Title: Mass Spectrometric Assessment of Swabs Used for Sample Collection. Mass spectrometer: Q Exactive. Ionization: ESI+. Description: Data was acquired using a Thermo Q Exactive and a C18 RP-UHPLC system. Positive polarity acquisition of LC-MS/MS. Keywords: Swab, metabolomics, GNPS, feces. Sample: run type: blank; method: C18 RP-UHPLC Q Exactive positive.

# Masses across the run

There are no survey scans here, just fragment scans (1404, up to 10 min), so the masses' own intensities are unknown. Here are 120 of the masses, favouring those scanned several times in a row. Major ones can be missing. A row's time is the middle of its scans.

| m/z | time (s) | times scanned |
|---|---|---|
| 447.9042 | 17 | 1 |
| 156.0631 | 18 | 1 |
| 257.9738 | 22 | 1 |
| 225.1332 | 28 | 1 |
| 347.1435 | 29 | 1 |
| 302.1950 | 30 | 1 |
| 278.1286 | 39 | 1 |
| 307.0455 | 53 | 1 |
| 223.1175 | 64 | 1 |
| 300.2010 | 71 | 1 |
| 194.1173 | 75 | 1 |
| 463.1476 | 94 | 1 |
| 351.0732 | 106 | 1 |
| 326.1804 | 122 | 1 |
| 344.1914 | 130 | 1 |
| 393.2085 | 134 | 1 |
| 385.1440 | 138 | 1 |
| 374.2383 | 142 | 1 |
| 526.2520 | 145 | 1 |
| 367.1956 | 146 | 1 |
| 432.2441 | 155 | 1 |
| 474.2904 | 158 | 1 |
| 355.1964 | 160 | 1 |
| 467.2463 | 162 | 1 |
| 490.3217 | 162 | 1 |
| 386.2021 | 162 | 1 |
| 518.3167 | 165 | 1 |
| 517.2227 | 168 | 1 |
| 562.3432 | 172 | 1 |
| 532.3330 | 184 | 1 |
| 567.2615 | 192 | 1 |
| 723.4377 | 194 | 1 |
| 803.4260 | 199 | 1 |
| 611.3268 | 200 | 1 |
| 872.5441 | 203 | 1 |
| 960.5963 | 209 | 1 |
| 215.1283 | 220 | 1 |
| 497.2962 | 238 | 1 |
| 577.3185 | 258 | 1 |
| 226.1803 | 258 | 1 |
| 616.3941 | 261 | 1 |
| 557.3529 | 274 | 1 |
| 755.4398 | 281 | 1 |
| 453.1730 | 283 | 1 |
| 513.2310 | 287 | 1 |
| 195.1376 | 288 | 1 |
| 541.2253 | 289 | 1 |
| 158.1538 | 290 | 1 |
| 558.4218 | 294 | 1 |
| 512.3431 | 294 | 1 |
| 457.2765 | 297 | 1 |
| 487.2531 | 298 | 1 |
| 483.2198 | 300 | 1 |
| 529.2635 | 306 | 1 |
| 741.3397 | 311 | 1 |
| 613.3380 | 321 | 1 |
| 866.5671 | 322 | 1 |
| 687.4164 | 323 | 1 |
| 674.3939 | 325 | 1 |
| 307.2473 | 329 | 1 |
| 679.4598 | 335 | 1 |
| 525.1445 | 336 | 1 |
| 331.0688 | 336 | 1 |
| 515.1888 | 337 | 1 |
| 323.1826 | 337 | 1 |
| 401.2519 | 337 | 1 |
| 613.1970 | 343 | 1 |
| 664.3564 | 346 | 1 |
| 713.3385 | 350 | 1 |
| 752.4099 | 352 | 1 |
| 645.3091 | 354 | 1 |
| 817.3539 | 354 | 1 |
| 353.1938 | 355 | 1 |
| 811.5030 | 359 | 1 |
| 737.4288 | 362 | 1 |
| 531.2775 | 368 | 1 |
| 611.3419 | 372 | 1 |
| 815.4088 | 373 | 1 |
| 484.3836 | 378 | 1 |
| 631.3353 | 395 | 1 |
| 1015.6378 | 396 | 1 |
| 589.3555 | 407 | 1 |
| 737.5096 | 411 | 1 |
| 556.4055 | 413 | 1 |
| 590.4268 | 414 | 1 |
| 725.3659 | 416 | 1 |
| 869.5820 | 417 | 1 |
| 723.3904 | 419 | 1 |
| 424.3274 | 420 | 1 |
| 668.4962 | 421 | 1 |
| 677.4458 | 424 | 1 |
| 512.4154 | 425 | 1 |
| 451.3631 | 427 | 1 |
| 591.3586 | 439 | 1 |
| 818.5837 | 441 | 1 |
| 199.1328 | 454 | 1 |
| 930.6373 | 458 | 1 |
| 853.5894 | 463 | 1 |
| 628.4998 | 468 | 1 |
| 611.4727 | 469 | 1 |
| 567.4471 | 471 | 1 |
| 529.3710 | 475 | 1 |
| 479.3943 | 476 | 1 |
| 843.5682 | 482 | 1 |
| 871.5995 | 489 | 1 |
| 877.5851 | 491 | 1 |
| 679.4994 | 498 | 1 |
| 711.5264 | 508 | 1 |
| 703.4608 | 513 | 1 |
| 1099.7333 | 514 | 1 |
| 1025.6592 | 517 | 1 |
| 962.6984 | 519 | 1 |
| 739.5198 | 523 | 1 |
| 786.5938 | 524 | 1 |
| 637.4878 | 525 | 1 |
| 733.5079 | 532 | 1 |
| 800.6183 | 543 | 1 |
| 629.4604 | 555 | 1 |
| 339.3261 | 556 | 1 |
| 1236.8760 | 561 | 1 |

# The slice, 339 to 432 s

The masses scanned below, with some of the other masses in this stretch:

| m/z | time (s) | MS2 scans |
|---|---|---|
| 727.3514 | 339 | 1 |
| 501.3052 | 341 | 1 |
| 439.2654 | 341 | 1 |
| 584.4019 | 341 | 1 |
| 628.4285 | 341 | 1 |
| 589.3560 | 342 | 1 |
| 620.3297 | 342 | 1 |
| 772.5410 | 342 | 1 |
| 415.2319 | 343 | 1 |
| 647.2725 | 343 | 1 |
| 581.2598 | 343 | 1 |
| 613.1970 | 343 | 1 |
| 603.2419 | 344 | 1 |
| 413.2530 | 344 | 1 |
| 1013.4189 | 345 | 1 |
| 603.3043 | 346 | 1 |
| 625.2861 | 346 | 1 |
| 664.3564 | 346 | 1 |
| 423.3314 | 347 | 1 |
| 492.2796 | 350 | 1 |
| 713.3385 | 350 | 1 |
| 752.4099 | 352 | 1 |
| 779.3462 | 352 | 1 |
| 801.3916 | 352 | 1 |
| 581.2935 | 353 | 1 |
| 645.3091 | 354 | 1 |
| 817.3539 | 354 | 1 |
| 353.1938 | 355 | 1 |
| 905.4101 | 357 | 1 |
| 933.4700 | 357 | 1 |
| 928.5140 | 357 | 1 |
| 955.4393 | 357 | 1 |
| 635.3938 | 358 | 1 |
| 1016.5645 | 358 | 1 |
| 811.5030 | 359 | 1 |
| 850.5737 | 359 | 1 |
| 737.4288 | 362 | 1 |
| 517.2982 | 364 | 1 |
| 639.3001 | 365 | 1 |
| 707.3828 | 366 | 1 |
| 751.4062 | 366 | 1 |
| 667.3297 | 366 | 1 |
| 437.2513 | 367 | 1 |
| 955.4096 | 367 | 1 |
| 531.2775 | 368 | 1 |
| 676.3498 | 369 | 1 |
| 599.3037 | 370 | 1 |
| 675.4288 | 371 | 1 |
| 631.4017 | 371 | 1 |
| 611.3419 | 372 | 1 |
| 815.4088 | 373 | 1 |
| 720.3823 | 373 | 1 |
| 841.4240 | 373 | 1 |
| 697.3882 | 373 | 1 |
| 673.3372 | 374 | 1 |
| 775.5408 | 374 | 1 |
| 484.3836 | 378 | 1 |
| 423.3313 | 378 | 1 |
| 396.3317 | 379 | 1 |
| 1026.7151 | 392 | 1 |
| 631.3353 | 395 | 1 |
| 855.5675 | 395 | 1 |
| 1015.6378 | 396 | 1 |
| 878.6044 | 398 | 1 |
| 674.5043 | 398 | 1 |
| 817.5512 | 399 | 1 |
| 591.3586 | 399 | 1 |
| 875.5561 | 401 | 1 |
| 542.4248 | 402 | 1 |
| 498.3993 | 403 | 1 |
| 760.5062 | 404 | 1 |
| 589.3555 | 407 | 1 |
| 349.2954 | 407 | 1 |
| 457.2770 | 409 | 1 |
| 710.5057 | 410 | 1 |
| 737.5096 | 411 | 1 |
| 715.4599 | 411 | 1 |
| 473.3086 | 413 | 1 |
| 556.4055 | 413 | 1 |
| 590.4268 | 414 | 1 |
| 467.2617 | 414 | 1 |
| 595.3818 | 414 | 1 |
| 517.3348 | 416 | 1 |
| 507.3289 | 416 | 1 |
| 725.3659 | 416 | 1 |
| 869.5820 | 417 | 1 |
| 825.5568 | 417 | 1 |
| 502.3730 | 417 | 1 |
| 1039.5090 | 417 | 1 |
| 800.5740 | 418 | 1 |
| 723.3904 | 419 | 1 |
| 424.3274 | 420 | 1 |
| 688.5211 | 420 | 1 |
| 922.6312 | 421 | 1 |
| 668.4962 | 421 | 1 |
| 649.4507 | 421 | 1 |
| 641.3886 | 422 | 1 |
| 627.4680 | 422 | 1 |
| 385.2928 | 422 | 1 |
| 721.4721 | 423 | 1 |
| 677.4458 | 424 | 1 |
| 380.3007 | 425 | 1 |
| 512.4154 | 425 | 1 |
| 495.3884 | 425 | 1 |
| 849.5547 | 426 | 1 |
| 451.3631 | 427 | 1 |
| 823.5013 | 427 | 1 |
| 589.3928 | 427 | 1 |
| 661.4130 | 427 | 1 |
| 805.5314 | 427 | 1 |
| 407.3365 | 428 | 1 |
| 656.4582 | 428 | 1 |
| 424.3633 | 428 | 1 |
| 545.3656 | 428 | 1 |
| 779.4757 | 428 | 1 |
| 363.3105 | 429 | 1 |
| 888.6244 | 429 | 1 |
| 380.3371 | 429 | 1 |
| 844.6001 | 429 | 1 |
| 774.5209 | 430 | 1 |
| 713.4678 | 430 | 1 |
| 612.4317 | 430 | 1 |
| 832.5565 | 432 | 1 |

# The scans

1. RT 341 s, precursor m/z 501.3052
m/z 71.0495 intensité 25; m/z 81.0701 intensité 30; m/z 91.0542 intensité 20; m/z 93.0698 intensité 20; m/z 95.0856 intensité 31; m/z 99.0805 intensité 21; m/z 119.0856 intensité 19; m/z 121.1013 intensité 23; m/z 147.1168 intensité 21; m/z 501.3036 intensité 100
Ranked ion formulas (unconfirmed): C26H45O9+ 0.78. Under C26H45O9+: peaks explained: 147.1168 C11H15+, 121.1013 C9H13+, 119.0856 C9H11+, 99.0805 C6H11O+, 95.0856 C7H11+, 93.0698 C7H9+, 91.0542 C7H7+, 81.0701 C6H9+, 71.0495 C4H7O+.

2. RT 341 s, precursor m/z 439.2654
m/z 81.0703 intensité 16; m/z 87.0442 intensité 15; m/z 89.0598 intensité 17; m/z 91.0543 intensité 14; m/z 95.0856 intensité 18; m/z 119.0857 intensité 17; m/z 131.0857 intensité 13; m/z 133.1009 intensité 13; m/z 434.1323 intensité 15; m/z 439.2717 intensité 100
Low-mass fragments fit 131.0857 C10H11+, 119.0857 C9H11+, 95.0856 C7H11+, 91.0543 C7H7+, 89.0598 C4H9O2+, 87.0442 C4H7O2+, 81.0703 C6H9+. Possible markers: 91.0543 (benzyl or tropylium), 89.0598 (polyethylene glycol unit). Ranked ion formulas (unconfirmed): C19H39N2O9+ 0.48.

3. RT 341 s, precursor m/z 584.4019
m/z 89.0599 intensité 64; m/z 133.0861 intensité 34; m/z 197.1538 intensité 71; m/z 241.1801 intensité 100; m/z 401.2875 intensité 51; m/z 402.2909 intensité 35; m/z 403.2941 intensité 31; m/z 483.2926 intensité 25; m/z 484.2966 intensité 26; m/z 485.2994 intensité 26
Ion formula probably C28H58NO11+. This scan alone may not settle the call. Estimated probability 0.68.
Annotated peaks:
241.1801 C14H25O3+
197.1538 C12H21O2+
89.0599 C4H9O2+

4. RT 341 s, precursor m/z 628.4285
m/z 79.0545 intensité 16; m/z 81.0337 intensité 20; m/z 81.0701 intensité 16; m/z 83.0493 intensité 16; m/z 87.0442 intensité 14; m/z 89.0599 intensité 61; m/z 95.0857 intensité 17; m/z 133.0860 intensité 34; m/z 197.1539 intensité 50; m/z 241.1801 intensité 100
Ion formula probably C30H62NO12+. Estimated probability 0.65.
Annotated peaks:
241.1801 C14H25O3+
197.1539 C12H21O2+
95.0857 C7H11+
89.0599 C4H9O2+
87.0442 C4H7O2+
83.0493 C5H7O+
81.0701 C6H9+
81.0337 C5H5O+
79.0545 C6H7+

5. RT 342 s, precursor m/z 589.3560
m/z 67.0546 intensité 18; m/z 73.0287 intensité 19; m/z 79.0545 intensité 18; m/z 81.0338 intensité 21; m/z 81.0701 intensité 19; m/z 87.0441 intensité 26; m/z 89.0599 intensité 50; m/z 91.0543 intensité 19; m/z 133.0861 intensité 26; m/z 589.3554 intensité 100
Ion formula probably C28H54NaO11+. This ion alone may not settle the call. Estimated probability 0.63.
Annotated peaks:
589.3554 C28H54NaO11+ precursor
91.0543 C7H7+
89.0599 C4H9O2+
87.0441 C4H7O2+
81.0701 C6H9+
81.0338 C5H5O+
79.0545 C6H7+
73.0287 C3H5O2+
67.0546 C5H7+

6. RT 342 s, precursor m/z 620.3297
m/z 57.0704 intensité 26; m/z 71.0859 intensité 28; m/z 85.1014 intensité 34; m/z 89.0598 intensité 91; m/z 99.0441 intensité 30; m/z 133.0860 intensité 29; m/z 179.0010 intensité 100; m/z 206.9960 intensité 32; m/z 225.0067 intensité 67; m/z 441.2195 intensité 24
Ion formula probably C26H54NO13S+. This scan alone may not settle the call. Estimated probability 0.89.
Annotated peaks:
225.0067 C6H9O7S+
206.9960 C6H7O6S+
179.0010 C5H7O5S+
99.0441 C5H7O2+
89.0598 C4H9O2+
85.1014 C6H13+
71.0859 C5H11+
57.0704 C4H9+

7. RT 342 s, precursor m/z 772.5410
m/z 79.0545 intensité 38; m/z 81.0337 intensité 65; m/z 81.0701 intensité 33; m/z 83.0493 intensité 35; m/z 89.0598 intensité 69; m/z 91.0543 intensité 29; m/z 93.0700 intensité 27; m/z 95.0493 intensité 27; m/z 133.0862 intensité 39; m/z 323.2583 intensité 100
Ion formula probably C38H78NO14+. The call may need more than this one scan. Estimated probability 0.65.
Annotated peaks:
323.2583 C20H35O3+
95.0493 C6H7O+
93.0700 C7H9+
91.0543 C7H7+
89.0598 C4H9O2+
83.0493 C5H7O+
81.0701 C6H9+
81.0337 C5H5O+
79.0545 C6H7+

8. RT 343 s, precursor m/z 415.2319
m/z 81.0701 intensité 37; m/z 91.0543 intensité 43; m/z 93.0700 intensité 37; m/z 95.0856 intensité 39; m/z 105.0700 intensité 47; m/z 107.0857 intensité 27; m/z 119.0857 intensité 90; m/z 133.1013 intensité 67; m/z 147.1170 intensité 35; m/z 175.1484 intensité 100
C21H35O8+; most likely C21H34O8 as [M+H]+. No structure assigned. Estimated probability 0.86.
Annotated peaks:
175.1484 C13H19+
147.1170 C11H15+
119.0857 C9H11+
107.0857 C8H11+
105.0700 C8H9+
95.0856 C7H11+
93.0700 C7H9+
91.0543 C7H7+
81.0701 C6H9+
Ranked candidates for C21H34O8 [M+H]+:
CC(=O)OC(C)C=CC1=C(C)CC(OC2OC(CO)C(O)C(O)C2O)CC1(C)C (in silico), p=0.11
not listed, p=0.89

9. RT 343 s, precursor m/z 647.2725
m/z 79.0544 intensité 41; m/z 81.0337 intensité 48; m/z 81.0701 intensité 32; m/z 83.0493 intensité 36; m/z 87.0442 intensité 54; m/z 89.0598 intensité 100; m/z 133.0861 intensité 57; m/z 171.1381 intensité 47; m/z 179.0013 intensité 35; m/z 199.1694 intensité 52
Ranked ion formulas (unconfirmed): C30H47O13S+ 0.72. The first would be C30H46O13S as [M+H]+. Under C30H47O13S+: peaks explained: 199.1694 C12H23O2+, 179.0013 C5H7O5S+, 171.1381 C10H19O2+, 89.0598 C4H9O2+, 87.0442 C4H7O2+, 83.0493 C5H7O+, 81.0701 C6H9+, 81.0337 C5H5O+, 79.0544 C6H7+.

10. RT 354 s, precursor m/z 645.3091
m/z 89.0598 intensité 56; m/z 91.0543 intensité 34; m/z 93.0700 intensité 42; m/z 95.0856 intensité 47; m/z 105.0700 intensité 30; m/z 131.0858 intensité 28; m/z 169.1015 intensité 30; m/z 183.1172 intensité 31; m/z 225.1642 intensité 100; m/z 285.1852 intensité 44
Ion formula probably C31H49O14+. Estimated probability 0.65.
Annotated peaks:
285.1852 C19H25O2+
225.1642 C17H21+
183.1172 C14H15+
169.1015 C13H13+
131.0858 C10H11+
105.0700 C8H9+
95.0856 C7H11+
93.0700 C7H9+
91.0543 C7H7+
89.0598 C4H9O2+

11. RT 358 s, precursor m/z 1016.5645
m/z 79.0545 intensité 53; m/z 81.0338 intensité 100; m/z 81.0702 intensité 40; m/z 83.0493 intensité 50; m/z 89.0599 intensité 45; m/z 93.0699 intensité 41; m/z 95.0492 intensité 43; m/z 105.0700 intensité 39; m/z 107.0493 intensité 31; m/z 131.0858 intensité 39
Low-mass fragments fit 131.0858 C10H11+, 107.0493 C7H7O+, 105.0700 C8H9+, 95.0492 C6H7O+, 93.0699 C7H9+, 89.0599 C4H9O2+, 83.0493 C5H7O+, 81.0702 C6H9+, 81.0338 C5H5O+, 79.0545 C6H7+. Possible markers: 89.0599 (polyethylene glycol unit).

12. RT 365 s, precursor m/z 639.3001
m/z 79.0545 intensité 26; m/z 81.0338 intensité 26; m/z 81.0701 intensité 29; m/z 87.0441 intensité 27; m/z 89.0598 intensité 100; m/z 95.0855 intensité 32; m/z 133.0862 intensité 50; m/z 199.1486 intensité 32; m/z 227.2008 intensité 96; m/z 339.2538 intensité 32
Ranked ion formulas (unconfirmed): C32H47O13+ 0.66. The first would be C32H46O13 as [M+H]+. Under C32H47O13+: fragments: 339.2538 C20H35O4+, 227.2008 C14H27O2+, 199.1486 C15H19+, 95.0855 C7H11+, 89.0598 C4H9O2+, 87.0441 C4H7O2+, 81.0701 C6H9+, 81.0338 C5H5O+, 79.0545 C6H7+.

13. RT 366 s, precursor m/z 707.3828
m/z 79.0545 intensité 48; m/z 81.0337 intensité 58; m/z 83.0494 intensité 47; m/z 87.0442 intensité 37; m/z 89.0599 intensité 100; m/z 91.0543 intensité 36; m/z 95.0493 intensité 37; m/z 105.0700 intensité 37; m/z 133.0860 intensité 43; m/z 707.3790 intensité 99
Low-mass fragments fit 105.0700 C8H9+, 95.0493 C6H7O+, 91.0543 C7H7+, 89.0599 C4H9O2+, 87.0442 C4H7O2+, 83.0494 C5H7O+, 81.0337 C5H5O+, 79.0545 C6H7+. Possible markers: 91.0543 (benzyl or tropylium), 89.0599 (polyethylene glycol unit). Ranked ion formulas (unconfirmed): C34H59O15+ 0.33.

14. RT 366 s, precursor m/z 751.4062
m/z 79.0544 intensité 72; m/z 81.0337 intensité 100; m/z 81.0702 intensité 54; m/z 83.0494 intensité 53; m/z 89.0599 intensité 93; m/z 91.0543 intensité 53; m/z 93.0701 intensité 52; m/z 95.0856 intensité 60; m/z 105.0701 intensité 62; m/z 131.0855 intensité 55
Ranked ion formulas (unconfirmed): C43H59O11+ 0.58; C31H63N2O18+ 0.13. The first would be C43H58O11 as [M+H]+. Under C43H59O11+: fragments: 131.0855 C10H11+, 105.0701 C8H9+, 95.0856 C7H11+, 93.0701 C7H9+, 91.0543 C7H7+, 83.0494 C5H7O+, 81.0702 C6H9+, 81.0337 C5H5O+, 79.0544 C6H7+.

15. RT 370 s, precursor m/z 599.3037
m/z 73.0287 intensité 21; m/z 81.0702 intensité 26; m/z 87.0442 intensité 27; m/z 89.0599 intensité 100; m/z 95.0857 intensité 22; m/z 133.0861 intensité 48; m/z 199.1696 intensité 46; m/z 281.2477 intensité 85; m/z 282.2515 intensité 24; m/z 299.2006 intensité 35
Low-mass fragments fit 95.0857 C7H11+, 89.0599 C4H9O2+, 87.0442 C4H7O2+, 81.0702 C6H9+, 73.0287 C3H5O2+. Possible markers: 89.0599 (polyethylene glycol unit). Ranked ion formulas (unconfirmed): C30H47O12+ 0.16; C28H48NaO12+ 0.13; C34H47O7S+ 0.11.

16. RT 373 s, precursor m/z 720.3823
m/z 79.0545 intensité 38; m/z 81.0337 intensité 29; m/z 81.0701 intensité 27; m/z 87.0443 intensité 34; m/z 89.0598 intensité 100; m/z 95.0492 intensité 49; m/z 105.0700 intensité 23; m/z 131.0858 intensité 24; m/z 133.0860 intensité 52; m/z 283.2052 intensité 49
Low-mass fragments fit 131.0858 C10H11+, 105.0700 C8H9+, 95.0492 C6H7O+, 89.0598 C4H9O2+, 87.0443 C4H7O2+, 81.0701 C6H9+, 81.0337 C5H5O+, 79.0545 C6H7+. Possible markers: 89.0598 (polyethylene glycol unit). Ranked ion formulas (unconfirmed): C34H58NO15+ 0.29.

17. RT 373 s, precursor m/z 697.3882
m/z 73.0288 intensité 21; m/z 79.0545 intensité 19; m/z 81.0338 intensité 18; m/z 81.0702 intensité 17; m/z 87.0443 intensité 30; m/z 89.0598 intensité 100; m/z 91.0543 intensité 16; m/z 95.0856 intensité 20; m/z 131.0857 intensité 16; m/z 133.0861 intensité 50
Low-mass fragments fit 131.0857 C10H11+, 95.0856 C7H11+, 91.0543 C7H7+, 89.0598 C4H9O2+, 87.0443 C4H7O2+, 81.0702 C6H9+, 81.0338 C5H5O+, 79.0545 C6H7+, 73.0288 C3H5O2+. Possible markers: 91.0543 (benzyl or tropylium), 89.0598 (polyethylene glycol unit).

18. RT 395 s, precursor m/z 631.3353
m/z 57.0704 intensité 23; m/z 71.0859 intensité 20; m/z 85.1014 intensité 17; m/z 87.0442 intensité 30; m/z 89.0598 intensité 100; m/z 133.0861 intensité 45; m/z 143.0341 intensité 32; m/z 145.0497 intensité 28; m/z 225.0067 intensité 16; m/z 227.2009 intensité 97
Low-mass fragments fit 89.0598 C4H9O2+, 87.0442 C4H7O2+, 85.1014 C6H13+, 71.0859 C5H11+, 57.0704 C4H9+. Possible markers: 89.0598 (polyethylene glycol unit). Ranked ion formulas (unconfirmed): C30H52N2O10P+ 0.23.

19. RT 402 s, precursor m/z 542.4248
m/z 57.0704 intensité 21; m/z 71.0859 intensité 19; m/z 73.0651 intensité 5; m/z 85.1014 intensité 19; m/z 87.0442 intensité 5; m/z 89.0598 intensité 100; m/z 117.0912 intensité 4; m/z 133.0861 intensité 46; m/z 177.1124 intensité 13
Tentatively CCCCCCCCCCCOCCOCCOCCOCCOCCOCCOCCOCCO or a related isomer (C27H56O9, [M+NH4]+). Estimated probability 0.61. Likely class: Organooxygen compounds.
Annotated peaks:
117.0912 C6H13O2+
89.0598 C4H9O2+
87.0442 C4H7O2+
85.1014 C6H13+
73.0651 C4H9O+
71.0859 C5H11+
57.0704 C4H9+

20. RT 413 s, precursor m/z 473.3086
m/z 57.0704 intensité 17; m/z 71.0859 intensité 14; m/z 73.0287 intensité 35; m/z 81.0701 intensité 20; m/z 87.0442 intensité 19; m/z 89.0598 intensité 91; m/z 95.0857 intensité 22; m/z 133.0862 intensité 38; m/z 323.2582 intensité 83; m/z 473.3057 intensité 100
Low-mass fragments fit 95.0857 C7H11+, 89.0598 C4H9O2+, 87.0442 C4H7O2+, 81.0701 C6H9+, 73.0287 C3H5O2+, 71.0859 C5H11+, 57.0704 C4H9+. Possible markers: 89.0598 (polyethylene glycol unit). Ranked ion formulas (unconfirmed): C25H45O8+ 0.11.

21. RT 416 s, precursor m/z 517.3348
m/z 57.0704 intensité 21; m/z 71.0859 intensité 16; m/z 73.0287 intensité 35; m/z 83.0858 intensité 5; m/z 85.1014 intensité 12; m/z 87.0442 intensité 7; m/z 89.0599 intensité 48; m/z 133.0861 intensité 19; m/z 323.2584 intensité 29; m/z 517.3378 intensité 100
C25H50NaO9+; most likely C25H50O9 as [M+Na]+. No structure assigned. Estimated probability 0.85. Likely class: Carboxylic acids and derivatives. This ion alone may not settle the call.
Annotated peaks:
517.3378 C25H50NaO9+ precursor
89.0599 C4H9O2+
87.0442 C4H7O2+
85.1014 C6H13+
83.0858 C6H11+
73.0287 C3H5O2+
71.0859 C5H11+
57.0704 C4H9+

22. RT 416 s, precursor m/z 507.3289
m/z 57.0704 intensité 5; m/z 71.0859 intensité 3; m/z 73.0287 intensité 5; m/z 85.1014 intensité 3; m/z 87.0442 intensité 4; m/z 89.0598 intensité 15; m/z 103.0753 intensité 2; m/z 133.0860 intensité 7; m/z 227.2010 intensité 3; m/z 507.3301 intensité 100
C27H48NaO7+; most likely C27H48O7 as [M+Na]+. No structure assigned. Estimated probability 0.97.
Annotated peaks:
507.3301 C27H48NaO7+ precursor
227.2010 C14H27O2+
103.0753 C5H11O2+
87.0442 C4H7O2+
85.1014 C6H13+
73.0287 C3H5O2+
71.0859 C5H11+
57.0704 C4H9+
Ranked candidates for C27H48O7 [M+Na]+:
CCCCCCC(C)(C)c1ccc(OCCOCCOCCOCCOCCOCCO)cc1, p=0.35
CCCCCCCCCc1ccc(OCCOCCOCCOCCOCCOCCO)cc1, p=0.06
not listed, p=0.59

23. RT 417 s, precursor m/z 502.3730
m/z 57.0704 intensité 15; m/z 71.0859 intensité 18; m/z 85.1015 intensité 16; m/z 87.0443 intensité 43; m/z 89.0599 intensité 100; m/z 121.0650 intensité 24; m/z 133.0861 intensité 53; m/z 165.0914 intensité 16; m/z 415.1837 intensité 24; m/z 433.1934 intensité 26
Elutes with scan 22, and together they fit one molecule, C27H48O7, as [M+Na]+ there and [M+NH4]+ here. Tentatively CCCCCCCCCc1ccc(OCCOCCOCCOCCOCCOCCO)cc1 or a related isomer (C27H48O7, [M+NH4]+). Estimated probability 0.52. Likely class: Phenol ethers.
Annotated peaks:
165.0914 C10H13O2+
121.0650 C8H9O+
87.0443 C4H7O2+
85.1015 C6H13+
71.0859 C5H11+
57.0704 C4H9+
Ranked candidates for C27H48O7 [M+NH4]+:
CCCCCCCCCc1ccc(OCCOCCOCCOCCOCCOCCO)cc1, p=0.41
CCCCCCC(C)(C)c1ccc(OCCOCCOCCOCCOCCOCCO)cc1, p=0.15
CCCCCCCCCc1ccccc1OCCOCCOCCOCCOCCOCCO, p=0.05
not listed, p=0.39

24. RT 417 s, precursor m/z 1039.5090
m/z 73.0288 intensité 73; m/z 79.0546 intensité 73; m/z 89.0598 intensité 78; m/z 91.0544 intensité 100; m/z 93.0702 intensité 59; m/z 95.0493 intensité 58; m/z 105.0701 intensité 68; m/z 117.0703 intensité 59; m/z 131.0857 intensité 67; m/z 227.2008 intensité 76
Low-mass fragments fit 131.0857 C10H11+, 117.0703 C9H9+, 105.0701 C8H9+, 95.0493 C6H7O+, 93.0702 C7H9+, 91.0544 C7H7+, 89.0598 C4H9O2+, 79.0546 C6H7+, 73.0288 C3H5O2+. Possible markers: 91.0544 (benzyl or tropylium), 89.0598 (polyethylene glycol unit).

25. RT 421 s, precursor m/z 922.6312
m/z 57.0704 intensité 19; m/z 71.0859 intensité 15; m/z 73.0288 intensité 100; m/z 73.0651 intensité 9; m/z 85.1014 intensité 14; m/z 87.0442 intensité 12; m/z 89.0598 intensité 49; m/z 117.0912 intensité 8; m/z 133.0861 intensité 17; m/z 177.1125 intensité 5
Low-mass fragments fit 117.0912 C6H13O2+, 89.0598 C4H9O2+, 87.0442 C4H7O2+, 85.1014 C6H13+, 73.0651 C4H9O+, 73.0288 C3H5O2+, 71.0859 C5H11+, 57.0704 C4H9+. Possible markers: 89.0598 (polyethylene glycol unit).

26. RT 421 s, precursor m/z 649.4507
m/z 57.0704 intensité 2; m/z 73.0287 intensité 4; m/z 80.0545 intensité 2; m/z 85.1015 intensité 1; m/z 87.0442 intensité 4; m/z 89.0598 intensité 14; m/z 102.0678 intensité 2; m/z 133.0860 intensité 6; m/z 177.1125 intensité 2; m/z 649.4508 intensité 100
C32H66NaO11+; most likely C32H66O11 as [M+Na]+. No structure assigned. Estimated probability 0.93. Likely class: Organooxygen compounds. This ion alone may not settle the call.
Annotated peaks:
649.4508 C32H66NaO11+ precursor
89.0598 C4H9O2+
87.0442 C4H7O2+
85.1015 C6H13+
73.0287 C3H5O2+
57.0704 C4H9+

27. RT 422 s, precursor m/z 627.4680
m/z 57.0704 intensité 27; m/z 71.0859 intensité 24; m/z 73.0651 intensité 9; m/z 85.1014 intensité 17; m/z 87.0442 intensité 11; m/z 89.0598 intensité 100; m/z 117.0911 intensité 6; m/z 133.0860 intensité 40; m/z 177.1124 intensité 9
Appears at about the same time as scan 26, and the two masses fit one molecule, C32H66O11, as [M+Na]+ there and [M+H]+ here. Tentatively CCCCCCCCCCCCOCCOCCOCCOCCOCCOCCOCCOCCOCCOCCO or a related isomer (C32H66O11, [M+H]+). Estimated probability 0.54. Likely class: Organooxygen compounds.
Annotated peaks:
117.0911 C6H13O2+
89.0598 C4H9O2+
87.0442 C4H7O2+
85.1014 C6H13+
73.0651 C4H9O+
71.0859 C5H11+
57.0704 C4H9+

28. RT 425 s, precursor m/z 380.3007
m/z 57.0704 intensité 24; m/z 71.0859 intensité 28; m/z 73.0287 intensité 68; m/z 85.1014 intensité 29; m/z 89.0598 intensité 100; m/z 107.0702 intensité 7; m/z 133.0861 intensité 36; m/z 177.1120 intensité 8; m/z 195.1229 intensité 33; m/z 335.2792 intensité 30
C19H42NO6+; most likely C19H38O6 as [M+NH4]+. No structure assigned. Estimated probability 0.97. Likely class: Carboxylic acids and derivatives.
Annotated peaks:
335.2792 C18H39O5+ (CH3NO lost)
195.1229 C8H19O5+
107.0702 C4H11O3+
89.0598 C4H9O2+
85.1014 C6H13+
73.0287 C3H5O2+
71.0859 C5H11+
57.0704 C4H9+
Ranked candidates for C19H38O6 [M+NH4]+:
CCCCCCCCCCOCCOCCOCCOCCOC=O (in silico), p=0.18
not listed, p=0.82

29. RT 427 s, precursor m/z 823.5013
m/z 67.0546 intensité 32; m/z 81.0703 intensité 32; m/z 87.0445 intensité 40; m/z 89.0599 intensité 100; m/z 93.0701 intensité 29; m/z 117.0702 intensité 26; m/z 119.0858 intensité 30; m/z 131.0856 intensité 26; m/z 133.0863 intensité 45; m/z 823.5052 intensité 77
Low-mass fragments fit 131.0856 C10H11+, 119.0858 C9H11+, 117.0702 C9H9+, 93.0701 C7H9+, 89.0599 C4H9O2+, 87.0445 C4H7O2+, 81.0703 C6H9+, 67.0546 C5H7+. Possible markers: 89.0599 (polyethylene glycol unit).

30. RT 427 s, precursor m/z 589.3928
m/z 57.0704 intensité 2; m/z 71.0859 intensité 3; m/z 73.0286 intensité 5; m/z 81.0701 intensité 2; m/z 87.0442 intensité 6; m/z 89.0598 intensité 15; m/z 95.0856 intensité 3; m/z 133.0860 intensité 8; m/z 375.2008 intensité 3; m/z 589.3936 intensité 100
Ion formula probably C29H58NaO10+. This scan alone may not settle the call. Estimated probability 0.62.
Annotated peaks:
589.3936 C29H58NaO10+ precursor
375.2008 C16H32NaO8+
95.0856 C7H11+
89.0598 C4H9O2+
87.0442 C4H7O2+
81.0701 C6H9+
73.0286 C3H5O2+
71.0859 C5H11+
57.0704 C4H9+
Ranked candidates for C29H58O10 [M+Na]+:
CCCCCCCCCCCCCOCCOCCOCCOCCOCCOCCOCCOCC(=O)O, p=0.24
not listed, p=0.76

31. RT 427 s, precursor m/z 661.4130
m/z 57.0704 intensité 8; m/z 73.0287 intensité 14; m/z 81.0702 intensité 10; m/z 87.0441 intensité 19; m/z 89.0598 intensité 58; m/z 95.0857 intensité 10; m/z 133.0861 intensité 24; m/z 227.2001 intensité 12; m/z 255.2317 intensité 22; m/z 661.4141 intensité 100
Low-mass fragments fit 95.0857 C7H11+, 89.0598 C4H9O2+, 87.0441 C4H7O2+, 81.0702 C6H9+, 73.0287 C3H5O2+, 57.0704 C4H9+. Possible markers: 89.0598 (polyethylene glycol unit). Ranked ion formulas (unconfirmed): C34H61O12+ 0.15.

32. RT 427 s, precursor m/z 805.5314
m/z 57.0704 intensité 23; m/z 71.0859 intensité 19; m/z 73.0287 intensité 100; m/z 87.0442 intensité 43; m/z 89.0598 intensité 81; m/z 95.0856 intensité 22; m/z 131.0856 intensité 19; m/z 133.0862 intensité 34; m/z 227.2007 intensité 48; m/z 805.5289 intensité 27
Low-mass fragments fit 131.0856 C10H11+, 95.0856 C7H11+, 89.0598 C4H9O2+, 87.0442 C4H7O2+, 73.0287 C3H5O2+, 71.0859 C5H11+, 57.0704 C4H9+. Possible markers: 89.0598 (polyethylene glycol unit). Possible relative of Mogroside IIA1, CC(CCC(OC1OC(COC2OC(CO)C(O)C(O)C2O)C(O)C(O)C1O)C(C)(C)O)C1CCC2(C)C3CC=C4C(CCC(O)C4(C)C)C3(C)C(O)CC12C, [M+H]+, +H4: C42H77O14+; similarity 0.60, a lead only.

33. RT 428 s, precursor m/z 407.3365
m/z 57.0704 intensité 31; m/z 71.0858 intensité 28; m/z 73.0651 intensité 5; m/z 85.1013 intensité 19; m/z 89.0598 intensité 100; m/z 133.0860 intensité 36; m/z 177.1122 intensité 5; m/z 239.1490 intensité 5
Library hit: Laureth-5; C22H46O6; [M+H]+; CCCCCCCCCCCCOCCOCCOCCOCCOCCO. Chain, branch and double-bond positions are not determined. (Organic oxygen compounds / Organooxygen compounds).
Annotated peaks:
239.1490 C10H23O6+
85.1013 C6H13+
73.0651 C4H9O+
71.0858 C5H11+
57.0704 C4H9+

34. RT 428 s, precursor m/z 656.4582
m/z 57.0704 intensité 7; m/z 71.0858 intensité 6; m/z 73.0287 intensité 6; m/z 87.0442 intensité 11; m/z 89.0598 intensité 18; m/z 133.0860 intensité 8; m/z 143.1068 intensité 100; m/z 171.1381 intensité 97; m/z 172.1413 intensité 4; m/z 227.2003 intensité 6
Tentatively CCCCCCCC(=O)OCCOCCOCCOCCOCCOCCOCCOCCOCCOC(=O)CCCCC or a related isomer (C32H62O12, [M+NH4]+). Estimated probability 0.51. Likely class: Fatty Acyls.
Annotated peaks:
227.2003 C14H27O2+
171.1381 C10H19O2+
143.1068 C8H15O2+
89.0598 C4H9O2+
87.0442 C4H7O2+
73.0287 C3H5O2+
71.0858 C5H11+
57.0704 C4H9+
Ranked candidates for C32H62O12 [M+NH4]+:
CCCCCCCC(=O)OCCOCCOCCOCCOCCOCCOCCOCCOCCOC(=O)CCCCC, p=0.37
CCCCCC(=O)OCCOCCOCCOCCOCCOCCOCCOCCOCCOC(=O)C(CC)CCCC, p=0.14
not listed, p=0.49

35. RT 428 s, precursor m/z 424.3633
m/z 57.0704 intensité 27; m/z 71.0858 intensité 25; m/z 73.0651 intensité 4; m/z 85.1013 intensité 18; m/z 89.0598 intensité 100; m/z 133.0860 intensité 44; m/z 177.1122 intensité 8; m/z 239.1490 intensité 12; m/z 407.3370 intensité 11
Comes out with scan 33, and together they fit one molecule, C22H46O6, as [M+H]+ there and [M+NH4]+ here. Tentatively Laureth-5, CCCCCCCCCCCCOCCOCCOCCOCCOCCO or a related isomer (C22H46O6, [M+NH4]+). Estimated probability 0.69. Likely class: Organooxygen compounds.
Annotated peaks:
407.3370 C22H47O6+ (NH3 lost)
239.1490 C10H23O6+
85.1013 C6H13+
73.0651 C4H9O+
71.0858 C5H11+
57.0704 C4H9+

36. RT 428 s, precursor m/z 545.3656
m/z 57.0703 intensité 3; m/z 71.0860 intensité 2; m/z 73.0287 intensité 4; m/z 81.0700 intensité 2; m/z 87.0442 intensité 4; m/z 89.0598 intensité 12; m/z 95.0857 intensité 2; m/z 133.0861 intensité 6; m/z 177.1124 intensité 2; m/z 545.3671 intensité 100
Tentatively CCCCCCCCCCCCCOCCOCCOCCOCCOCCOCCOCC(=O)O or a related isomer (C27H54O9, [M+Na]+). This scan alone may not settle the call. Estimated probability 0.66.
Annotated peaks:
545.3671 C27H54NaO9+ precursor
95.0857 C7H11+
89.0598 C4H9O2+
87.0442 C4H7O2+
81.0700 C6H9+
73.0287 C3H5O2+
71.0860 C5H11+
57.0703 C4H9+

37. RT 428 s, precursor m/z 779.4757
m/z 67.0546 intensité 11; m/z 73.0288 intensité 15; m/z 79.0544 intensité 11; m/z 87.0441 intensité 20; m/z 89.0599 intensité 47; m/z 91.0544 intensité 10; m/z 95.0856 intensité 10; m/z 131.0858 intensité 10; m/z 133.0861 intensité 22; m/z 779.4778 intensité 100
Tentatively CCCCCCCCCCCC(=O)OCCOCCOCCOCCOCCOCCOCCOCCOCCOCCOCCOCCC(=O)O or a related isomer (C37H72O15, [M+Na]+). Estimated probability 0.51. Likely class: Carboxylic acids and derivatives. This ion alone may not settle the call.
Annotated peaks:
779.4778 C37H72NaO15+ precursor
131.0858 C10H11+
95.0856 C7H11+
91.0544 C7H7+
89.0599 C4H9O2+
87.0441 C4H7O2+
79.0544 C6H7+
73.0288 C3H5O2+
67.0546 C5H7+

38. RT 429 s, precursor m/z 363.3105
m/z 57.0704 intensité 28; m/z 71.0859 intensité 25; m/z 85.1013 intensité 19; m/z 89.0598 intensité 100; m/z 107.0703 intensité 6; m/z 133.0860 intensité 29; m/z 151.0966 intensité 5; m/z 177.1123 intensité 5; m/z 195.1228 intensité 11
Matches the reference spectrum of 3,6,9,12-Tetraoxatetracosan-1-ol. Formula C20H42O5, ion [M+H]+, structure CCCCCCCCCCCCOCCOCCOCCOCCO. The spectrum does not place double bonds or branches.
Annotated peaks:
195.1228 C8H19O5+
151.0966 C6H15O4+
107.0703 C4H11O3+
85.1013 C6H13+
71.0859 C5H11+
57.0704 C4H9+

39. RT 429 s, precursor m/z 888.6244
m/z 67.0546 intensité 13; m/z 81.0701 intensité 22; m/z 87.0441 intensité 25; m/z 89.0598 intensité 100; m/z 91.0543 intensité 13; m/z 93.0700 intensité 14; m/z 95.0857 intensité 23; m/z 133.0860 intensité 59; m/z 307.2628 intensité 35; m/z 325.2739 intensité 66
Ion formula probably C44H90NO16+. This ion alone may not settle the call. Estimated probability 0.67.
Annotated peaks:
325.2739 C20H37O3+
307.2628 C20H35O2+
95.0857 C7H11+
93.0700 C7H9+
91.0543 C7H7+
89.0598 C4H9O2+
87.0441 C4H7O2+
81.0701 C6H9+
67.0546 C5H7+

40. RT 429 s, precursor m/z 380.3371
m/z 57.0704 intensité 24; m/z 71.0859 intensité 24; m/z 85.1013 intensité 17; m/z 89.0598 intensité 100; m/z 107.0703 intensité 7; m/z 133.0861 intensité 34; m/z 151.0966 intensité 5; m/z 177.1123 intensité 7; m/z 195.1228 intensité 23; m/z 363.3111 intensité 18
Comes out with scan 38, and the two masses fit one molecule, C20H42O5, as [M+H]+ there and [M+NH4]+ here. [M+NH4]+ of C20H42O5; probably 3,6,9,12-Tetraoxatetracosan-1-ol, CCCCCCCCCCCCOCCOCCOCCOCCO or a near isomer. Estimated probability 0.80. Likely class: Organooxygen compounds.
Annotated peaks:
363.3111 C20H43O5+ (NH3 lost)
195.1228 C8H19O5+
151.0966 C6H15O4+
107.0703 C4H11O3+
85.1013 C6H13+
71.0859 C5H11+
57.0704 C4H9+

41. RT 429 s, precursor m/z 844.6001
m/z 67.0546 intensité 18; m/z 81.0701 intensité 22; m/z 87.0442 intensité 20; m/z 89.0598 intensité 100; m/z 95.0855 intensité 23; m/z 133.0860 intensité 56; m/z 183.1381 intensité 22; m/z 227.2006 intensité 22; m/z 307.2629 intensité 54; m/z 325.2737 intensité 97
Ion formula probably C42H86NO15+. This ion alone may not settle the call. Estimated probability 0.69.
Annotated peaks:
325.2737 C20H37O3+
307.2629 C20H35O2+
227.2006 C14H27O2+
183.1381 C11H19O2+
95.0855 C7H11+
89.0598 C4H9O2+
87.0442 C4H7O2+
81.0701 C6H9+
67.0546 C5H7+

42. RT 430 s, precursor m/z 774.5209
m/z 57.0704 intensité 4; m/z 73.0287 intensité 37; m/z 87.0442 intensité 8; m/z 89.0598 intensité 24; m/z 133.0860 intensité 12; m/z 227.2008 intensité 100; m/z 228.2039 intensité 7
Comes out with scan 37, and the two masses fit one molecule, C37H72O15, as [M+Na]+ there and [M+NH4]+ here. Tentatively CCCCCCCCCCCC(=O)OCCOCCOCCOCCOCCOCCOCCOCCOCCOCCOCCOCCC(=O)O or a related isomer (C37H72O15, [M+NH4]+). Estimated probability 0.51. Likely class: Carboxylic acids and derivatives.
Annotated peaks:
227.2008 C14H27O2+
89.0598 C4H9O2+
87.0442 C4H7O2+
73.0287 C3H5O2+
57.0704 C4H9+
Ranked candidates for C37H72O15 [M+NH4]+:
CCCCCCCCCCCC(=O)OCCOCCOCCOCCOCCOCCOCCOCCOCCOCCOCCOCCC(=O)O, p=0.24
CCCCCCCCCCCC(=O)OCCOCCOCCOCCOCCOCCOCCOCCOCCOCCOCCOCC(=O)OC, p=0.16
not listed, p=0.60

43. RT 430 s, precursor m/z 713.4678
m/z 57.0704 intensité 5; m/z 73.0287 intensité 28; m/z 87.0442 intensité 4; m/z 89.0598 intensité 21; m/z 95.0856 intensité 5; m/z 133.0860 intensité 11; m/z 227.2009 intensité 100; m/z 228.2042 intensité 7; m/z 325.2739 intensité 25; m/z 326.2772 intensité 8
Tentatively CCCCCCCCCCCC(=O)OCCOCCOCCOCCOCCOCCOCCOCCOCCOCCOCCC(=O)O or a related isomer (C35H68O14, [M+H]+). Estimated probability 0.51.
Annotated peaks:
325.2739 C20H37O3+
227.2009 C14H27O2+
95.0856 C7H11+
89.0598 C4H9O2+
87.0442 C4H7O2+
73.0287 C3H5O2+
57.0704 C4H9+
Ranked candidates for C35H68O14 [M+H]+:
CCCCCCCCCCCC(=O)OCCOCCOCCOCCOCCOCCOCCOCCOCCOCCOCCC(=O)O, p=0.27
CCCCCCCCCCCC(=O)OCCOCCOCCOCCOCCOCCOCCOCCOCCOCCOCC(=O)OC, p=0.04
not listed, p=0.69

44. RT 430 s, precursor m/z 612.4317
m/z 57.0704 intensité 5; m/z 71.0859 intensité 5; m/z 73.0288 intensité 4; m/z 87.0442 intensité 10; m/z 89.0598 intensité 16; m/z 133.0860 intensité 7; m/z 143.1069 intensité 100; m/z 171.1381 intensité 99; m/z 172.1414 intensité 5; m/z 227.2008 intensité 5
C30H62NO11+; most likely C30H58O11 as [M+NH4]+. No structure assigned. Estimated probability 0.99. Likely class: Fatty Acyls.
Annotated peaks:
227.2008 C14H27O2+
171.1381 C10H19O2+
143.1069 C8H15O2+
89.0598 C4H9O2+
87.0442 C4H7O2+
73.0288 C3H5O2+
71.0859 C5H11+
57.0704 C4H9+
Ranked candidates for C30H58O11 [M+NH4]+:
CCCCCC(=O)OCCOCCOCCOCCOCCOCCOCCOCCOC(=O)C(CC)CCCC, p=0.23
CCCCCCCC(=O)OCCOCCOCCOCCOCCOCCOCCOCCOC(=O)CCCCC, p=0.20
not listed, p=0.57

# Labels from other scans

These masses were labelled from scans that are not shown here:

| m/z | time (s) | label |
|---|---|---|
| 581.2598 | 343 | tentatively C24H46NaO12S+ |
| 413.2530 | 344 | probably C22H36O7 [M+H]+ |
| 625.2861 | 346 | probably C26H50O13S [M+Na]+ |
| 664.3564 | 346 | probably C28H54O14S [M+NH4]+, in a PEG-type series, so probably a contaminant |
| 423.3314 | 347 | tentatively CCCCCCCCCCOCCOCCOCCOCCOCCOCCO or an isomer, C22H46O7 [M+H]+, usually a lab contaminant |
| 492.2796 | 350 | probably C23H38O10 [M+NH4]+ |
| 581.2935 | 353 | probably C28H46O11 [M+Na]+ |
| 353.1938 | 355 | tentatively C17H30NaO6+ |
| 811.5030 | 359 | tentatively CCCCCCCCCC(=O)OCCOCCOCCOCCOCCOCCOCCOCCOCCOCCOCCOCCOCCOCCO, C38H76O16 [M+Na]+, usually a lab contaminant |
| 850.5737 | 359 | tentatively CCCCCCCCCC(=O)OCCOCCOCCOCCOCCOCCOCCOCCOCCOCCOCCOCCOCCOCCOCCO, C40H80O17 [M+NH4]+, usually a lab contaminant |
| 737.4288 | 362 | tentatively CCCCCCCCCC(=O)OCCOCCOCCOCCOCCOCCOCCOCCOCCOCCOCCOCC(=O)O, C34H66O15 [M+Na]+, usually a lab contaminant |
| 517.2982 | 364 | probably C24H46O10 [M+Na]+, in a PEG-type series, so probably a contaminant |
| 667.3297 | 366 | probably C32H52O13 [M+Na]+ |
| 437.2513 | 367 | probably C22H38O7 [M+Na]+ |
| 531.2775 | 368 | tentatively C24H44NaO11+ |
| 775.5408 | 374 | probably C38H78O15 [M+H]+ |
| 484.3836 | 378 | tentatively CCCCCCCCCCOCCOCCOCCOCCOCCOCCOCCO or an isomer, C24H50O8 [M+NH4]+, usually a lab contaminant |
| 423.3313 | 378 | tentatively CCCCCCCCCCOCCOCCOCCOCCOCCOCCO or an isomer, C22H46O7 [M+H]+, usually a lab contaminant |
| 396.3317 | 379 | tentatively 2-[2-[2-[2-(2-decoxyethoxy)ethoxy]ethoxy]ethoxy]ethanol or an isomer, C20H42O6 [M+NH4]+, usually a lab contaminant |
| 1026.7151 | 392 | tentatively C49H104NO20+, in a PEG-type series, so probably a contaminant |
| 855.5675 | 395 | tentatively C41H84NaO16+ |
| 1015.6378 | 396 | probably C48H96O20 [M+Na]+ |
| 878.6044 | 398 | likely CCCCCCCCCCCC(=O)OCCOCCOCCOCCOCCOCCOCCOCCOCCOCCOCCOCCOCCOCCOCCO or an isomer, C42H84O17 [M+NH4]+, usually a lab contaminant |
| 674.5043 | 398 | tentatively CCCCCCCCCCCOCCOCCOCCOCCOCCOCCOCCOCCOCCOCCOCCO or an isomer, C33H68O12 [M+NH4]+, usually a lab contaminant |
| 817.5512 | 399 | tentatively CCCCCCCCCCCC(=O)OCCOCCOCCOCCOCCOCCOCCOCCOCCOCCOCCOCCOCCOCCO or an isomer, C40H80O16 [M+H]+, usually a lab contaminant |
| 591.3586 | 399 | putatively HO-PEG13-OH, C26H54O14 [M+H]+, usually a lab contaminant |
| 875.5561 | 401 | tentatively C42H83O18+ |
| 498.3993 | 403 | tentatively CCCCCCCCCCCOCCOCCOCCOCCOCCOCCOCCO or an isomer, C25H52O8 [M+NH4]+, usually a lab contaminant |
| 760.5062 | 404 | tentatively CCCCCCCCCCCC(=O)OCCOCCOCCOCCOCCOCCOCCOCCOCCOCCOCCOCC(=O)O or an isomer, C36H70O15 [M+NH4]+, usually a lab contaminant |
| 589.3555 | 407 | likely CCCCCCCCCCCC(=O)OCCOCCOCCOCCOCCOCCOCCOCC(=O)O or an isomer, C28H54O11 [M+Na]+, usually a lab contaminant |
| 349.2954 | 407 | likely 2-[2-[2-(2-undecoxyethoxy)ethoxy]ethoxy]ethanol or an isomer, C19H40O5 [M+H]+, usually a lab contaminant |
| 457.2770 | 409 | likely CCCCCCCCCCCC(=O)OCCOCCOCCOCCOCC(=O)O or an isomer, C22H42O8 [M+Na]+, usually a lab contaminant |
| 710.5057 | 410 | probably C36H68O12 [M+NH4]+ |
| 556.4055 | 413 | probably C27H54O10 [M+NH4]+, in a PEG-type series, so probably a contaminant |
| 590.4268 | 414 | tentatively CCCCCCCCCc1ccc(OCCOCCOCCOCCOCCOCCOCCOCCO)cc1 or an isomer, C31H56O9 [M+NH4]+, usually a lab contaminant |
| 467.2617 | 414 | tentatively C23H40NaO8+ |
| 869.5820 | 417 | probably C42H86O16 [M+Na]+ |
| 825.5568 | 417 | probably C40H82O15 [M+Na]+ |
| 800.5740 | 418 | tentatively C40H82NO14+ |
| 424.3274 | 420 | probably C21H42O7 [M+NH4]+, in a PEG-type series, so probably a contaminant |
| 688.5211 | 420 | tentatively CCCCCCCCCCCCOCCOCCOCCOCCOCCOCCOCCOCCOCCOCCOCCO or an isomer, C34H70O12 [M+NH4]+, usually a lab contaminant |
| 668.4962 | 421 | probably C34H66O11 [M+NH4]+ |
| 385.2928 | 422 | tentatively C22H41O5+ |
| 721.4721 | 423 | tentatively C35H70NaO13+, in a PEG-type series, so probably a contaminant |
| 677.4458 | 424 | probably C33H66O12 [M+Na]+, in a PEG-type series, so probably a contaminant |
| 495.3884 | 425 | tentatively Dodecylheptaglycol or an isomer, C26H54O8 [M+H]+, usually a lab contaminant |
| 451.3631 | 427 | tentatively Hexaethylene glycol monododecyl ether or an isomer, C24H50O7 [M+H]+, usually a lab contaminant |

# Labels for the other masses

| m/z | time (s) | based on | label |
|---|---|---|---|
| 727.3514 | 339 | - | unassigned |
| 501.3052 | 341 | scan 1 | unassigned |
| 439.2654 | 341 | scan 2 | unassigned |
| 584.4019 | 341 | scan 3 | tentatively C28H58NO11+ |
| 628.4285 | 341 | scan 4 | tentatively C30H62NO12+ |
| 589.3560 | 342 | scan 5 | tentatively C28H54NaO11+ |
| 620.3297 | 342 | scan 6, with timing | probably [M+NH4]+ of the molecule that gives 625.2861 (C26H50O13S) |
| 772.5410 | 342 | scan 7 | tentatively C38H78NO14+ |
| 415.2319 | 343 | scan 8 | probably C21H34O8 [M+H]+ |
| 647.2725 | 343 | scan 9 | unassigned |
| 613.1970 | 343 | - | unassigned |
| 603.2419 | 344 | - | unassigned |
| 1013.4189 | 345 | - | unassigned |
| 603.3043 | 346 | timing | probably [M+H]+ of the molecule that gives 625.2861 (C26H50O13S) |
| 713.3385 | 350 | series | probably an ethoxylated polymer, in a series 44.026 Da apart in neutral mass |
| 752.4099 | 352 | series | probably an ethoxylated polymer, in a series 44.026 Da apart in neutral mass |
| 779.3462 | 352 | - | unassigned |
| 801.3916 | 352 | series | probably an ethoxylated polymer, in a series 44.026 Da apart in neutral mass |
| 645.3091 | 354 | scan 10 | tentatively C31H49O14+ |
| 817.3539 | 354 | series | probably an ethoxylated polymer, in a series 44.026 Da apart in neutral mass |
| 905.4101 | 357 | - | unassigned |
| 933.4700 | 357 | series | probably an ethoxylated polymer, in a series 44.026 Da apart in neutral mass |
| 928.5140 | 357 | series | probably an ethoxylated polymer, in a series 44.026 Da apart in neutral mass |
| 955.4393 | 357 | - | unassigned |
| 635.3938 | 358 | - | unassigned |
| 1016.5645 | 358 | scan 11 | unassigned |
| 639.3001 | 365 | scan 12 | unassigned |
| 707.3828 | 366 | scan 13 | unassigned |
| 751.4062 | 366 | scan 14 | unassigned |
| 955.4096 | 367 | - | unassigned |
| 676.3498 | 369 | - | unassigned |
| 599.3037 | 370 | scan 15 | unassigned |
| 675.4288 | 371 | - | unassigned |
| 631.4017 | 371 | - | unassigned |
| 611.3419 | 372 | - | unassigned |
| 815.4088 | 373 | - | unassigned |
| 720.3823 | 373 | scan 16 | unassigned |
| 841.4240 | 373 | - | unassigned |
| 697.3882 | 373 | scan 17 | unassigned |
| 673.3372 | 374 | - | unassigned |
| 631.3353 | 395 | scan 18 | unassigned |
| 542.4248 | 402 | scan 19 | tentatively CCCCCCCCCCCOCCOCCOCCOCCOCCOCCOCCOCCO or an isomer, C27H56O9 [M+NH4]+, usually a lab contaminant |
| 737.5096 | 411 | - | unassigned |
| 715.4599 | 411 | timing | probably [M+Na]+ of the molecule that gives 710.5057 (C36H68O12) |
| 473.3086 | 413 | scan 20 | unassigned |
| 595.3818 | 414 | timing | probably [M+Na]+ of the molecule that gives 590.4268 (tentatively CCCCCCCCCc1ccc(OCCOCCOCCOCCOCCOCCOCCOCCO)cc1 or an isomer), usually a lab contaminant |
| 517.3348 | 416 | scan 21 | probably C25H50O9 [M+Na]+ |
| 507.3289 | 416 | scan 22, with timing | probably [M+Na]+ of the molecule that gives 502.3730 (tentatively CCCCCCCCCc1ccc(OCCOCCOCCOCCOCCOCCO)cc1 or an isomer), usually a lab contaminant |
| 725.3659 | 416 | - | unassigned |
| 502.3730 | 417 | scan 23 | tentatively CCCCCCCCCc1ccc(OCCOCCOCCOCCOCCOCCO)cc1 or an isomer, C27H48O7 [M+NH4]+, usually a lab contaminant |
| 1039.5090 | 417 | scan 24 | unassigned |
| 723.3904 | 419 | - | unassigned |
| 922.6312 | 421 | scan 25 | unassigned |
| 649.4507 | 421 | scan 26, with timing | probably [M+Na]+ of the molecule that gives 627.4680 (tentatively CCCCCCCCCCCCOCCOCCOCCOCCOCCOCCOCCOCCOCCOCCO or an isomer), usually a lab contaminant |
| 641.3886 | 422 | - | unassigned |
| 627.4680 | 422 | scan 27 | tentatively CCCCCCCCCCCCOCCOCCOCCOCCOCCOCCOCCOCCOCCOCCO or an isomer, C32H66O11 [M+H]+, usually a lab contaminant |
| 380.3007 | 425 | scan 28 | probably C19H38O6 [M+NH4]+, in a PEG-type series, so probably a contaminant |
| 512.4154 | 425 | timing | probably [M+NH4]+ of the molecule that gives 495.3884 (tentatively Dodecylheptaglycol or an isomer), usually a lab contaminant |
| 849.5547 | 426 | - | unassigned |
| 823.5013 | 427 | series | probably an ethoxylated polymer, in a series 44.026 Da apart in neutral mass |
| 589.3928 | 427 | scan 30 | tentatively C29H58NaO10+, in a PEG-type series, so probably a contaminant |
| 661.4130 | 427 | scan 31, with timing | probably [M+Na]+ of the molecule that gives 656.4582 (C32H62O12), usually a lab contaminant |
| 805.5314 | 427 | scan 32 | unassigned |
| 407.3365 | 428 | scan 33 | putatively Laureth-5 or an isomer, C22H46O6 [M+H]+, usually a lab contaminant |
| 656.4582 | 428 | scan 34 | tentatively CCCCCCCC(=O)OCCOCCOCCOCCOCCOCCOCCOCCOCCOC(=O)CCCCC or an isomer, C32H62O12 [M+NH4]+, usually a lab contaminant |
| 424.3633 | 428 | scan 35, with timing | probably [M+NH4]+ of the molecule that gives 407.3365 (putatively Laureth-5 or an isomer), usually a lab contaminant |
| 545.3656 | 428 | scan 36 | tentatively CCCCCCCCCCCCCOCCOCCOCCOCCOCCOCCOCC(=O)O or an isomer, C27H54O9 [M+Na]+, usually a lab contaminant |
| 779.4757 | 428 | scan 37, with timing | probably [M+Na]+ of the molecule that gives 774.5209 (C37H72O15), usually a lab contaminant |
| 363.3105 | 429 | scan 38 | putatively 3,6,9,12-Tetraoxatetracosan-1-ol or an isomer, C20H42O5 [M+H]+, usually a lab contaminant |
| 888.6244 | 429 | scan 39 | tentatively C44H90NO16+ |
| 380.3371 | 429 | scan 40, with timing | probably [M+NH4]+ of the molecule that gives 363.3105 (putatively 3,6,9,12-Tetraoxatetracosan-1-ol or an isomer), usually a lab contaminant |
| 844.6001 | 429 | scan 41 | tentatively C42H86NO15+ |
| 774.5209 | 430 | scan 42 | tentatively CCCCCCCCCCCC(=O)OCCOCCOCCOCCOCCOCCOCCOCCOCCOCCOCCOCCC(=O)O or an isomer, C37H72O15 [M+NH4]+, usually a lab contaminant |
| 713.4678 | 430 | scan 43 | tentatively CCCCCCCCCCCC(=O)OCCOCCOCCOCCOCCOCCOCCOCCOCCOCCOCCC(=O)O or an isomer, C35H68O14 [M+H]+, usually a lab contaminant |
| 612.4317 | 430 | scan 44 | probably C30H58O11 [M+NH4]+ |
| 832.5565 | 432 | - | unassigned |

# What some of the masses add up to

- At 346 s, 3 masses probably come from one molecule, C26H50O13S: 625.2861 [M+Na]+, 603.3043 [M+H]+ and 620.3297 [M+NH4]+.
- At 410 s, 2 masses probably come from one molecule, C36H68O12: 710.5057 [M+NH4]+ and 715.4599 [M+Na]+.
- At 414 s, 2 masses probably come from one molecule, tentatively CCCCCCCCCc1ccc(OCCOCCOCCOCCOCCOCCOCCOCCO)cc1 or an isomer (C31H56O9), usually a lab contaminant: 590.4268 [M+NH4]+ and 595.3818 [M+Na]+.
- At 417 s, 2 masses probably come from one molecule, tentatively CCCCCCCCCc1ccc(OCCOCCOCCOCCOCCOCCO)cc1 or an isomer (C27H48O7), usually a lab contaminant: 502.3730 [M+NH4]+ and 507.3289 [M+Na]+.
- At 422 s, 2 masses probably come from one molecule, tentatively CCCCCCCCCCCCOCCOCCOCCOCCOCCOCCOCCOCCOCCOCCO or an isomer (C32H66O11), usually a lab contaminant: 627.4680 [M+H]+ and 649.4507 [M+Na]+.
- At 425 s, 2 masses probably come from one molecule, tentatively Dodecylheptaglycol or an isomer (C26H54O8), usually a lab contaminant: 495.3884 [M+H]+ and 512.4154 [M+NH4]+.
- At 428 s, 2 masses probably come from one molecule, putatively Laureth-5 or an isomer (C22H46O6), usually a lab contaminant: 407.3365 [M+H]+ and 424.3633 [M+NH4]+.
- At 428 s, 2 masses probably come from one molecule, tentatively CCCCCCCC(=O)OCCOCCOCCOCCOCCOCCOCCOCCOCCOC(=O)CCCCC or an isomer (C32H62O12), usually a lab contaminant: 656.4582 [M+NH4]+ and 661.4130 [M+Na]+.
- At 429 s, 2 masses probably come from one molecule, putatively 3,6,9,12-Tetraoxatetracosan-1-ol or an isomer (C20H42O5), usually a lab contaminant: 363.3105 [M+H]+ and 380.3371 [M+NH4]+.
- At 430 s, 2 masses probably come from one molecule, tentatively CCCCCCCCCCCC(=O)OCCOCCOCCOCCOCCOCCOCCOCCOCCOCCOCCOCCC(=O)O or an isomer (C37H72O15), usually a lab contaminant: 774.5209 [M+NH4]+ and 779.4757 [M+Na]+.